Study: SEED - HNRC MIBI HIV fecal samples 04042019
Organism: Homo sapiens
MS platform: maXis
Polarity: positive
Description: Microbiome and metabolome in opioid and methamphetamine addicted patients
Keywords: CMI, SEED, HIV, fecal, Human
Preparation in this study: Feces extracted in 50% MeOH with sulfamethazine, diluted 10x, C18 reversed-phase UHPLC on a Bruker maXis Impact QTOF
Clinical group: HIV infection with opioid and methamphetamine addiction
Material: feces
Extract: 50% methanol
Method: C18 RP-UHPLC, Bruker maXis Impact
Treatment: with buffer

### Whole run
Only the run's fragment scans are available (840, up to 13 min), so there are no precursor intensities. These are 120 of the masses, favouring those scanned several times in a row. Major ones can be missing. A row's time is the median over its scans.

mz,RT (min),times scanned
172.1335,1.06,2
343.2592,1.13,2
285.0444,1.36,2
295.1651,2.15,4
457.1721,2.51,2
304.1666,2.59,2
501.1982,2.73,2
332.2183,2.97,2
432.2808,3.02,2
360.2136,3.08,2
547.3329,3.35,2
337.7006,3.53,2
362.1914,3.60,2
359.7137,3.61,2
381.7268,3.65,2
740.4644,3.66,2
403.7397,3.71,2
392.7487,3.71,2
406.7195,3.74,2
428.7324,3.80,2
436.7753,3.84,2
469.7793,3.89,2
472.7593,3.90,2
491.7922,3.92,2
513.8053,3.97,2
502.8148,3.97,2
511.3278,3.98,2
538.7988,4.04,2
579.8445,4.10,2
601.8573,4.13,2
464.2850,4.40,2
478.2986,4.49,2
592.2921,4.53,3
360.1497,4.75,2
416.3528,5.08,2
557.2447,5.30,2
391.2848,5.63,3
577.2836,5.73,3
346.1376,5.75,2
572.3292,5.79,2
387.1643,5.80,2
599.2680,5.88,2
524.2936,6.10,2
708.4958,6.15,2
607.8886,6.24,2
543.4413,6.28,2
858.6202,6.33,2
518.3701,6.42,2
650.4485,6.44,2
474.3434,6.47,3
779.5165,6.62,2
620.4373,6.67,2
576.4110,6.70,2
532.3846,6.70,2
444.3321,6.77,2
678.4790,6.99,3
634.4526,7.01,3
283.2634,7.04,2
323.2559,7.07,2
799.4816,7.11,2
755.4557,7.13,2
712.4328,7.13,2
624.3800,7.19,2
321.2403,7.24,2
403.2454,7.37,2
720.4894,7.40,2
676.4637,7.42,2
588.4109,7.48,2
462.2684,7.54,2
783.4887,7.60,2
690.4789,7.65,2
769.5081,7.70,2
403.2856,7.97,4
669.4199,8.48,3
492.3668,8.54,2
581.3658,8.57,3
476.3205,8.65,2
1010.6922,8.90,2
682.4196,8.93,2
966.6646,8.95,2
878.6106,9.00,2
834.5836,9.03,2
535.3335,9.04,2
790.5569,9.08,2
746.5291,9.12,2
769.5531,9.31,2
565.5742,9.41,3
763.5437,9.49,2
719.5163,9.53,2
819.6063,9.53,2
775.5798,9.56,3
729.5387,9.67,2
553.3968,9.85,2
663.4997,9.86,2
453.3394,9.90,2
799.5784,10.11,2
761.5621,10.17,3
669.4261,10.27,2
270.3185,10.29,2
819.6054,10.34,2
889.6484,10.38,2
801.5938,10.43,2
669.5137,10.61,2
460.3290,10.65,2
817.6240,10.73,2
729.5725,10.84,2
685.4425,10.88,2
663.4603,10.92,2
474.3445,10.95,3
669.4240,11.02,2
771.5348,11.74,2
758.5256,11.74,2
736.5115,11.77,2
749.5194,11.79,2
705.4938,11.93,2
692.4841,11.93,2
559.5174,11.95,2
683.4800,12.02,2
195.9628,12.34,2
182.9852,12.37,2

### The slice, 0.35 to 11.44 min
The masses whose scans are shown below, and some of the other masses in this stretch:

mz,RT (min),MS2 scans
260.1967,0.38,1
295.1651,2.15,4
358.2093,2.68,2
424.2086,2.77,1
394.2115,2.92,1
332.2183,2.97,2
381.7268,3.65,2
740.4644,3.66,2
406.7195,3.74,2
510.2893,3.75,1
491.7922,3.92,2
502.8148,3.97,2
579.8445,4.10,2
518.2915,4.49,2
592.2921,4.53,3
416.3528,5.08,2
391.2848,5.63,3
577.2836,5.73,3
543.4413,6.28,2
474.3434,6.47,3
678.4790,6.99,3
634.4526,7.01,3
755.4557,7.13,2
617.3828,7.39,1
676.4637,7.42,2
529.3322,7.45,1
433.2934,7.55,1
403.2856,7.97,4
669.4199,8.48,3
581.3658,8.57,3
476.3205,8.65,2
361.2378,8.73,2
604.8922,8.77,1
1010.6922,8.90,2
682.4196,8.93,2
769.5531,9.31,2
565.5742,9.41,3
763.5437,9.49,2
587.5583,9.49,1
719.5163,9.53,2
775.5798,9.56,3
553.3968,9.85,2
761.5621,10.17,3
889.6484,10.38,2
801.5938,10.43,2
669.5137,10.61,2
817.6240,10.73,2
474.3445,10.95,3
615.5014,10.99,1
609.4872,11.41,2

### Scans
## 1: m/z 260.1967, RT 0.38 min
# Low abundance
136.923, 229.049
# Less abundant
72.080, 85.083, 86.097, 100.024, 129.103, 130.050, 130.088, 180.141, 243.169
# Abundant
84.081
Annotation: Tentatively H-Lys-Leu-OH, CC(C)CC(NC(=O)C(N)CCCCN)C(=O)O or a related isomer (C12H25N3O3, [M+H]+). Estimated probability 0.55.
Annotated peaks: m/z 130.050 C5H8NO3+; m/z 129.103 C6H13N2O+; m/z 86.097 C5H12N+; m/z 84.081 C5H10N+

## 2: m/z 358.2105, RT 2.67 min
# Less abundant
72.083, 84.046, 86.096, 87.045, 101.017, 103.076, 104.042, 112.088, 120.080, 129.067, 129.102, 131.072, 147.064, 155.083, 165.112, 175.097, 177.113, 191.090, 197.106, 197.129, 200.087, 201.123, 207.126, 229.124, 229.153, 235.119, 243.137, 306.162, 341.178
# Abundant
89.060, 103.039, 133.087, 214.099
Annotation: By mass alone: 129.102 C6H13N2O+, 103.039 C4H7O3+, 89.060 C4H9O2+. Often a marker: 89.060 (polyethylene glycol unit); isomers are possible. No formula scored well. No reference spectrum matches.

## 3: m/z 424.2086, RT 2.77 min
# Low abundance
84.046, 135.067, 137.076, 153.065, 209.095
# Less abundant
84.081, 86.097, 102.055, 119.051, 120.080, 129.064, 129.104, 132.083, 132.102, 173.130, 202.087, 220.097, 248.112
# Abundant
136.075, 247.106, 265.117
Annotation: Likely formula C20H29N3O7 ([M+H]+, ion C20H30N3O7+). Estimated probability 0.97.
Annotated peaks: m/z 220.097 C12H14NO3+; m/z 202.087 C12H12NO2+; m/z 136.075 C8H10NO+; m/z 132.102 C6H14NO2+; m/z 120.080 C8H10N+; m/z 102.055 C4H8NO2+; m/z 86.097 C5H12N+; m/z 84.081 C5H10N+
Chance of each structure for C20H29N3O7 [M+H]+: 0.06 Glu-Tyr-Ile, CCC(C)C(NC(=O)C(Cc1ccc(O)cc1)NC(=O)C(N)CCC(=O)O)C(=O)O; 0.05 Glu-Tyr-Leu, CC(C)CC(NC(=O)C(Cc1ccc(O)cc1)NC(=O)C(N)CCC(=O)O)C(=O)O; 0.89 other

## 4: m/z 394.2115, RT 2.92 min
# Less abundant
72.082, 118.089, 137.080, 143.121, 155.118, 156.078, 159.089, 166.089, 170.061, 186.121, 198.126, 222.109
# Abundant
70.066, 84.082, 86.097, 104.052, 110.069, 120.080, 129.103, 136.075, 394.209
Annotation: By mass alone: 155.118 C8H15N2O+, 129.103 C6H13N2O+, 84.082 C5H10N+, 70.066 C4H8N+. Often a marker: 84.082 (lysine or pipecolate immonium), 70.066 (proline immonium); isomers are possible. No formula scored well. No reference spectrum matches.

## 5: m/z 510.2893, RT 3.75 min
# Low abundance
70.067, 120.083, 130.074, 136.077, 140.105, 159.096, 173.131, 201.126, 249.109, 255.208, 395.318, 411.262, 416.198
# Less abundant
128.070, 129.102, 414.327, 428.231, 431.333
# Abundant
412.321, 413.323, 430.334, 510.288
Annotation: Tentative composition C27H44NO6S+. This ion alone may not settle the call. Estimated probability 0.70.
Annotated peaks: m/z 510.288 precursor; m/z 430.334 C27H44NO3+; m/z 412.321 C27H42NO2+

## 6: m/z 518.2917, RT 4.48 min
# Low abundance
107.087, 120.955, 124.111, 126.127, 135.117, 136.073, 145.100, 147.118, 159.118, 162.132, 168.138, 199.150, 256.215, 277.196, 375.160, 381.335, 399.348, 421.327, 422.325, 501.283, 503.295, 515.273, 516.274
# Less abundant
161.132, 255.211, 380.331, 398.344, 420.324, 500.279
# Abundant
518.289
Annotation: Tentative composition C27H45NNaO5S+. This ion alone may not settle the call.

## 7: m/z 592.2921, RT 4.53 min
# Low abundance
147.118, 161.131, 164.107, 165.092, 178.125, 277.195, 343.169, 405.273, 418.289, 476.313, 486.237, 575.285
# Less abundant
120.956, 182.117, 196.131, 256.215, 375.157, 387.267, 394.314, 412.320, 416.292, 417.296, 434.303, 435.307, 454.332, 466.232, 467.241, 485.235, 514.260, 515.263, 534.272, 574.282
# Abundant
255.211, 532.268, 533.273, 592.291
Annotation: Likely formula C29H47NO8S ([M+Na]+, ion C29H47NNaO8S+). Estimated probability 0.83.
Annotated peaks: m/z 592.291 precursor; m/z 574.282 C29H45NNaO7S+; m/z 514.260 C27H41NNaO5S+; m/z 434.303 C27H41NNaO2+; m/z 394.314 C24H44NOS+; m/z 277.195 C21H25+; m/z 255.211 C19H27+; m/z 196.131 C9H19NNaO2+; m/z 165.092 C10H13O2+; m/z 164.107 C10H14NO+; m/z 147.118 C11H15+

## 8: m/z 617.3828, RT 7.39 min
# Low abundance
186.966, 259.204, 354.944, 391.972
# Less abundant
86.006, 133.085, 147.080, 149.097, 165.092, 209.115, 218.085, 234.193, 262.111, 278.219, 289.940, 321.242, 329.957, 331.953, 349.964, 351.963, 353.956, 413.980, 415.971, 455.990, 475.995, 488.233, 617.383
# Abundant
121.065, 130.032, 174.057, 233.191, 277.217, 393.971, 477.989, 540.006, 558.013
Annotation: By mass alone: 165.092 C10H13O2+, 149.097 C10H13O+, 121.065 C8H9O+. No formula scored well. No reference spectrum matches.

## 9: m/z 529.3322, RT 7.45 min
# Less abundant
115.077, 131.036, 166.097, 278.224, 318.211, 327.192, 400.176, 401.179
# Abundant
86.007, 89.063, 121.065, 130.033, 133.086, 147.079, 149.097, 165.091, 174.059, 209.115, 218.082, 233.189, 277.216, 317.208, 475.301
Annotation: Losses from the precursor: 3 H2O to 475.301. By mass alone: 149.097 C10H13O+, 121.065 C8H9O+. No formula scored well. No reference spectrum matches.

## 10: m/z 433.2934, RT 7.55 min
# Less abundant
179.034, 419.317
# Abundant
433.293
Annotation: Tentative composition C24H42NaO5+. This ion alone may not settle the call.

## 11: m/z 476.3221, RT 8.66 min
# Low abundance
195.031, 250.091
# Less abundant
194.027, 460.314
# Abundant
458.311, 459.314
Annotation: Tentative composition C28H46NO3S+. Estimated probability 0.53.
Annotated peaks: m/z 458.311 C28H44NO2S+; m/z 194.027 C9H8NO2S+

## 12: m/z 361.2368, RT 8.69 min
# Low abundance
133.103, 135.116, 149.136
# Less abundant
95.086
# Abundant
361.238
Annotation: Composition C22H33O4+; not identified further.

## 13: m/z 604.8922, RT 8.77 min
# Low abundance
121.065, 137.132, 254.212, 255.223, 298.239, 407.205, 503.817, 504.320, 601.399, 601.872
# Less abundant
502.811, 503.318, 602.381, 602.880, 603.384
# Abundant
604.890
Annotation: By mass alone: 137.132 C10H17+, 121.065 C8H9O+. No formula scored well. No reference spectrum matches.

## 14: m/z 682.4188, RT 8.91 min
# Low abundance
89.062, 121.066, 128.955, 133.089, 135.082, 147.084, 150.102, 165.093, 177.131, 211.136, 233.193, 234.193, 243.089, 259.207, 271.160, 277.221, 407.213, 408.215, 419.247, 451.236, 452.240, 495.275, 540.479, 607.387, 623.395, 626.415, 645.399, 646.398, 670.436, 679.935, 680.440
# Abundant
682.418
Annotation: Losses from the precursor: 2 H2O to 646.398, C2H5NO2 to 607.387. By mass alone: 150.102 C8H12N3+. No formula scored well. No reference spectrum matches.

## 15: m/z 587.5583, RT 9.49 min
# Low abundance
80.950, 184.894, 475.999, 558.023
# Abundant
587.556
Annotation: Reads as inorganic or metal-containing ion. Estimated probability 0.80.

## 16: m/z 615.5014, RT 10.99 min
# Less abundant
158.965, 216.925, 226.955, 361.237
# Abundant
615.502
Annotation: Reads as inorganic or metal-containing ion. Estimated probability 0.65.

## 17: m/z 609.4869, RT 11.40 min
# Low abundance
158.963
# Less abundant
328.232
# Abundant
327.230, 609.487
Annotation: Tentative formulas, best first: C32H69N2O6S+ 0.13. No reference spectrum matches.

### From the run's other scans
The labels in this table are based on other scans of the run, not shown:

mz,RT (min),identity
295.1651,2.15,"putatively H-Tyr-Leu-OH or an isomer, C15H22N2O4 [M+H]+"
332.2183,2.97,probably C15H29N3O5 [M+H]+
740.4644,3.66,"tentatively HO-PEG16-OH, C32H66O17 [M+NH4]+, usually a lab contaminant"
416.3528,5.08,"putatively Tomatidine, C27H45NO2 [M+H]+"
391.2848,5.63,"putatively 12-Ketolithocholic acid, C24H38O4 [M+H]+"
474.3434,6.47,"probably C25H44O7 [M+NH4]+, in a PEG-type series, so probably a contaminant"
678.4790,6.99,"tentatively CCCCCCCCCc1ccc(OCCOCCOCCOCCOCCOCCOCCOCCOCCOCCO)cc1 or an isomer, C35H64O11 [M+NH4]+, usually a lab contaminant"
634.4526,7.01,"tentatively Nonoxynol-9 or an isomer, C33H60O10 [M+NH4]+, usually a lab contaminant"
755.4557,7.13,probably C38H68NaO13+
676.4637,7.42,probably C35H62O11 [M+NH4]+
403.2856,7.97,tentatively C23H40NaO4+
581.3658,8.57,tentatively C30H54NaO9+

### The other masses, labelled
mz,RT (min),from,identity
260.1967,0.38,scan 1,"tentatively H-Lys-Leu-OH or an isomer, C12H25N3O3 [M+H]+"
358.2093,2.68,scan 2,unknown
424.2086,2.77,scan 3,probably C20H29N3O7 [M+H]+
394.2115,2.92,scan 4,unknown
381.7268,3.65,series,"likely an ethoxylated polymer, in a series 44.026 Da apart in neutral mass"
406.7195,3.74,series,"likely an ethoxylated polymer, in a series 44.026 Da apart in neutral mass"
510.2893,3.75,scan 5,tentatively C27H44NO6S+
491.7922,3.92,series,"likely an ethoxylated polymer, in a series 44.026 Da apart in neutral mass"
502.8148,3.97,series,"likely an ethoxylated polymer, in a series 44.026 Da apart in neutral mass"
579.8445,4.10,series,"likely an ethoxylated polymer, in a series 44.026 Da apart in neutral mass"
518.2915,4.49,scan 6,tentatively C27H45NNaO5S+
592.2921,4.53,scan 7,probably C29H47NO8S [M+Na]+
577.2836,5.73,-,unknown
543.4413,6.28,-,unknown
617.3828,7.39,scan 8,unknown
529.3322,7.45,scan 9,unknown
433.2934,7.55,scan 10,tentatively C24H42NaO5+
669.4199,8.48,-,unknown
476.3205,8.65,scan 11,tentatively C28H46NO3S+
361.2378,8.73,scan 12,probably C22H33O4+
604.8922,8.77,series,"likely an ethoxylated polymer, in a series 44.026 Da apart in neutral mass"
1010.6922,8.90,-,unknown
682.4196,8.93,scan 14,unknown
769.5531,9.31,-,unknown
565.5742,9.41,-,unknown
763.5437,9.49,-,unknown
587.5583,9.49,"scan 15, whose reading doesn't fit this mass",unknown
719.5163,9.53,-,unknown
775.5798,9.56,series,"likely an ethoxylated polymer, in a series 44.026 Da apart in neutral mass"
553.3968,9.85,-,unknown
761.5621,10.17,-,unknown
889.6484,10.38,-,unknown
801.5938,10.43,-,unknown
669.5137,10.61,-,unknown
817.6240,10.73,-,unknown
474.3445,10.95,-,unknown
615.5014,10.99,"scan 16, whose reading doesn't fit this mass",unknown
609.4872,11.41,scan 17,unknown